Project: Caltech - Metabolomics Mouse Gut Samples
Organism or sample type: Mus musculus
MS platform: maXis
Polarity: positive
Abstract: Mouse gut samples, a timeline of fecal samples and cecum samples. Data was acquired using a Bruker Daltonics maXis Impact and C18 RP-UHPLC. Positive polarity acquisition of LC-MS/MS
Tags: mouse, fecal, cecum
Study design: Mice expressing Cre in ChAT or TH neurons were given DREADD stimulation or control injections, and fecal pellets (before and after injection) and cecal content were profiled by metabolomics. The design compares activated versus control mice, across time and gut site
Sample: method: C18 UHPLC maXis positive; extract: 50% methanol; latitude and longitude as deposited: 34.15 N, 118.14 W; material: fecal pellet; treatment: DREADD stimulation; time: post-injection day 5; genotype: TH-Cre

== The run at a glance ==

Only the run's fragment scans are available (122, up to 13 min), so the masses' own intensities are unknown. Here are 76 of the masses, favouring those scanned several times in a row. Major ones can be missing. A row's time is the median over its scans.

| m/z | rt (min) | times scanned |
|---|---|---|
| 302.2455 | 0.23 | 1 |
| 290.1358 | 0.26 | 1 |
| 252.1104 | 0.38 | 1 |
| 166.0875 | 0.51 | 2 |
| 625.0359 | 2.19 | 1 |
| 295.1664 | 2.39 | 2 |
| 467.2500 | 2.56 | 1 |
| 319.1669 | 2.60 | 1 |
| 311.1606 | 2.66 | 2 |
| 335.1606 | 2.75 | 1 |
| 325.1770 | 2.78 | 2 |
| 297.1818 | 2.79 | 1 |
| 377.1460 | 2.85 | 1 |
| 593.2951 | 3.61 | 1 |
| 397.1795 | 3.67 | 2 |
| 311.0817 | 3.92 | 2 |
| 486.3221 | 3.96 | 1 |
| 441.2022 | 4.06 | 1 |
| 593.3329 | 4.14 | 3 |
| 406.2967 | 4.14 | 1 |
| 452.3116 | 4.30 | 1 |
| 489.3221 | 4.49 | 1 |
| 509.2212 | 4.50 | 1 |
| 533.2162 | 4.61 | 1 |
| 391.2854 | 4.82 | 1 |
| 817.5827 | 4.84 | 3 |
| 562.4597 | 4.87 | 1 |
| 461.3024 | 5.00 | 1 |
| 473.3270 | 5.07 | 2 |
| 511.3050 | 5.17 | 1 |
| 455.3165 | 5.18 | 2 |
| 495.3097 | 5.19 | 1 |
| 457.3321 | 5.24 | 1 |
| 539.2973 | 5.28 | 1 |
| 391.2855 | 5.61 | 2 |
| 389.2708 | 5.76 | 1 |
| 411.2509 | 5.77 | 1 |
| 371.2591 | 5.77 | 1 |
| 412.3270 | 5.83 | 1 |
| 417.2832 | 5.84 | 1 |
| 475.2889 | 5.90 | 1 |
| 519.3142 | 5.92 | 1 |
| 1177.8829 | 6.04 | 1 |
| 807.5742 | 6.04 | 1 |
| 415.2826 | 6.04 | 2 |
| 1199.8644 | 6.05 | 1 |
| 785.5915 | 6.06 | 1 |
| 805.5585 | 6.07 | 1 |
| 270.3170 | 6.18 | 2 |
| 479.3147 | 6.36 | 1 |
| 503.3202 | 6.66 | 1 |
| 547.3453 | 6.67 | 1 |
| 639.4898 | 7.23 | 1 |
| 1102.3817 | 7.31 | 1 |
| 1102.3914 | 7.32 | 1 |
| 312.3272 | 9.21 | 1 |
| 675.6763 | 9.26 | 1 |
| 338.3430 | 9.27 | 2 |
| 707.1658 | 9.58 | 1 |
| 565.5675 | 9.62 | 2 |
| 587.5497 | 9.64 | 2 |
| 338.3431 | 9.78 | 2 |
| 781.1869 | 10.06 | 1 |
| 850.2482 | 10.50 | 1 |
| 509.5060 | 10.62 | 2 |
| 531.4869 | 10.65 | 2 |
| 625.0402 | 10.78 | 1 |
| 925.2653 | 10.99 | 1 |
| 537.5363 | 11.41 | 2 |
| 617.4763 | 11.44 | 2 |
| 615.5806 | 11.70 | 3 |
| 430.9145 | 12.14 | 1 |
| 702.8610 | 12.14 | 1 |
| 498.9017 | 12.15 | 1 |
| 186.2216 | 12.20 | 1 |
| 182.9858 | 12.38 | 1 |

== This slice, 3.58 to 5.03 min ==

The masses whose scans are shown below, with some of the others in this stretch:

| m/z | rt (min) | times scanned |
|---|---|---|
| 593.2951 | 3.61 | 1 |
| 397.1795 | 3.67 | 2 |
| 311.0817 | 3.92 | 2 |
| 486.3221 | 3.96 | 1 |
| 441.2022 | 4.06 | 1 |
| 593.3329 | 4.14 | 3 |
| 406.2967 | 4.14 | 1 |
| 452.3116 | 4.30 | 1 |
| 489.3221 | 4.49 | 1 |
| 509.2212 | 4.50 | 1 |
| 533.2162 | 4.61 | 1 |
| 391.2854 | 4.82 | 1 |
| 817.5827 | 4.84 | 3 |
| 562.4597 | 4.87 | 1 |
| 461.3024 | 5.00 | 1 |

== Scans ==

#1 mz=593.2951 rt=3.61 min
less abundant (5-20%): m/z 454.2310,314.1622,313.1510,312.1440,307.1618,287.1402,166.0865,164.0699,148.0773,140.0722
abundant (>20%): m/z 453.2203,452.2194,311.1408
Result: Likely formula C32H40N4O7 ([M+H]+, ion C32H41N4O7+).
Peak formulas, by exact mass:
- 140.0722 C7H10NO2+
- 148.0773 C9H10NO+
- 164.0699 C7H8N4O+•
- 166.0865 C9H12NO2+
- 287.1402 C16H19N2O3+
- 307.1618 C11H23N4O6+
- 311.1408 C18H19N2O3+
- 313.1510 C13H21N4O5+
- 314.1622 C15H24NO6+
- 452.2194 C25H30N3O5+

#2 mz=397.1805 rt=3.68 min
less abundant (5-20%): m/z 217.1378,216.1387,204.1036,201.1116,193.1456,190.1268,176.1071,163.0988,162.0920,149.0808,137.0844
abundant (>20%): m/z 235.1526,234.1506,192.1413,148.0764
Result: Tentative composition C19H29N2O5S+.
Peak formulas, by exact mass:
- 148.0764 C9H10NO+
- 162.0920 C10H12NO+
- 176.1071 C11H14NO+
- 190.1268 C9H20NOS+
- 204.1036 C12H14NO2+
- 216.1387 C14H18NO+
- 217.1378 C10H21N2OS+
- 234.1506 C14H20NO2+

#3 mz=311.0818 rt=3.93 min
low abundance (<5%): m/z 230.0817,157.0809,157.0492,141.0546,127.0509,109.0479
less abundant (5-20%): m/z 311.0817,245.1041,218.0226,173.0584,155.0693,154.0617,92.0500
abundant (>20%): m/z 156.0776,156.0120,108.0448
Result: [M+H]+ of C12H14N4O4S, probably Sulfadimethoxine, COc1cc(NS(=O)(=O)c2ccc(N)cc2)nc(OC)n1.
Peak formulas, by exact mass:
- 92.0500 C6H6N+ (*c1ccc(N)cc1)
- 108.0448 C6H6NO+
- 127.0509 C5H7N2O2+
- 141.0546 C7H9O3+
- 154.0617 C6H8N3O2+ (*Nc1cc(OC)nc(OC)n1)
- 156.0120 C6H6NO2S+ (*S(=O)(=O)c1ccc(N)cc1)
- 156.0776 C6H10N3O2+ (*Nc1cc(OC)nc(OC)n1)
- 245.1041 C12H13N4O2+ (H2O2S lost)
- 311.0817 C12H15N4O4S+ (precursor)
Ranked candidates for C12H14N4O4S [M+H]+:
- 79% Sulfadimethoxine, COc1cc(NS(=O)(=O)c2ccc(N)cc2)nc(OC)n1
- 9% sulphamoprine, COc1cc(OC)nc(NS(=O)(=O)c2ccc(N)cc2)n1
- 5% Sulfadoxine, COc1ncnc(NS(=O)(=O)c2ccc(N)cc2)c1OC
- 7% not listed

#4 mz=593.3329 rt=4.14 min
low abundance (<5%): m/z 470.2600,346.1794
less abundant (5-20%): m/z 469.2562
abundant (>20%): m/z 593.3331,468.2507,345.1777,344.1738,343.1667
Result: Likely formula C33H44N4O6 ([M+H]+, ion C33H45N4O6+).
Peak formulas, by exact mass:
- 343.1667 C19H23N2O4+
- 344.1738 C19H24N2O4+•
- 468.2507 C26H34N3O5+
- 593.3331 C33H45N4O6+ (precursor)
Ranked candidates for C33H44N4O6 [M+H]+:
- 16% CCC1=C(C)C(Cc2[nH]c(C=C3N=C(CC4NC(=O)C(C)C4CC)C(C)=C3CCC(=O)O)c(CCC(=O)O)c2C)NC1=O (in silico)
- 84% not listed

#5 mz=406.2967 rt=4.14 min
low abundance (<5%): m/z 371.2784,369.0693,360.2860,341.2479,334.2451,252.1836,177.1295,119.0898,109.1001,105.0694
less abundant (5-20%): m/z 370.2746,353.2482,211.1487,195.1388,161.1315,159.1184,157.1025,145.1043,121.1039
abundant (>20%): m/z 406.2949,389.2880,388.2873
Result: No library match. Candidate ion formulas, none certain: C24H40NO4+, score 0.93. Top candidate: [M+H]+ of C24H39NO4. If C24H40NO4+: assigned product ions: 388.2873 C24H38NO3+, 370.2746 C24H36NO2+, 353.2482 C24H33O2+, 341.2479 C23H33O2+, 211.1487 C16H19+, 195.1388 C12H19O2+, 159.1184 C12H15+, 157.1025 C12H13+. Mass differences fit H2O to 388.2873.

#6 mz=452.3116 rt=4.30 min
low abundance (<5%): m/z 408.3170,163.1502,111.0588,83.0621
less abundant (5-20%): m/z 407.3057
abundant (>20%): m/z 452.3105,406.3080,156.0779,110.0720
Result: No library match. Candidate ion formulas, none certain: C24H42N3O5+, score 0.21. Mass differences fit CH2O2 to 406.3080. Small ions: 110.0720 C5H8N3+. Often a marker: 110.0720 (histidine immonium); isomers are possible.

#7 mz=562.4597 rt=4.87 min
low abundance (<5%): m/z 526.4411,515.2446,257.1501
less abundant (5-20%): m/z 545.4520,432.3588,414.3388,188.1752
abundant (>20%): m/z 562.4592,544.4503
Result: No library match. No confident formula. Mass differences fit H2O to 544.4503, 2 H2O to 526.4411.

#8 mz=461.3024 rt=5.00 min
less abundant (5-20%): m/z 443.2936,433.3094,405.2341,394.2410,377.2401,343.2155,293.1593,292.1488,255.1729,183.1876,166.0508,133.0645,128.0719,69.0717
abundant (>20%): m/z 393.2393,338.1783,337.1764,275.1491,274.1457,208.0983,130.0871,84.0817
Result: Likely formula C26H40N2O5 ([M+H]+, ion C26H41N2O5+).
Peak formulas, by exact mass:
- 84.0817 C5H10N+
- 128.0719 C6H10NO2+
- 130.0871 C6H12NO2+
- 166.0508 C8H8NO3+
- 208.0983 C11H14NO3+
- 274.1457 C16H20NO3+
- 337.1764 C17H25N2O5+
- 393.2393 C21H33N2O5+ (C5H8 lost)
- 433.3094 C25H41N2O4+ (CO lost)
- 443.2936 C26H39N2O4+ (H2O lost)

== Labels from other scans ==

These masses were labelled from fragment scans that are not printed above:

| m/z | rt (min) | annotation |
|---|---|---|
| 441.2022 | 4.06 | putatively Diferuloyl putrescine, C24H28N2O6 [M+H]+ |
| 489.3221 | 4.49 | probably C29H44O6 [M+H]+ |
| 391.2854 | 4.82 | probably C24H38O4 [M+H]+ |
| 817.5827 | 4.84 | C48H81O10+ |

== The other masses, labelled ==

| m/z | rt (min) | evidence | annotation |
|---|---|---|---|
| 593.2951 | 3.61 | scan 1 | probably C32H40N4O7 [M+H]+ |
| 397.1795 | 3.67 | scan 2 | tentatively C19H29N2O5S+ |
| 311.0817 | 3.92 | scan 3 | likely Sulfadimethoxine, C12H14N4O4S [M+H]+, often an added standard |
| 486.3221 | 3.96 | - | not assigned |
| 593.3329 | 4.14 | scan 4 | probably C33H44N4O6 [M+H]+ |
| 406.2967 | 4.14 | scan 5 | not assigned |
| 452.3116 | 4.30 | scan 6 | not assigned |
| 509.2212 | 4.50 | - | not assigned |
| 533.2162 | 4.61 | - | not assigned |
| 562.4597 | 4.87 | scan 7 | not assigned |
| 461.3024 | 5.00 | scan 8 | probably C26H40N2O5 [M+H]+ |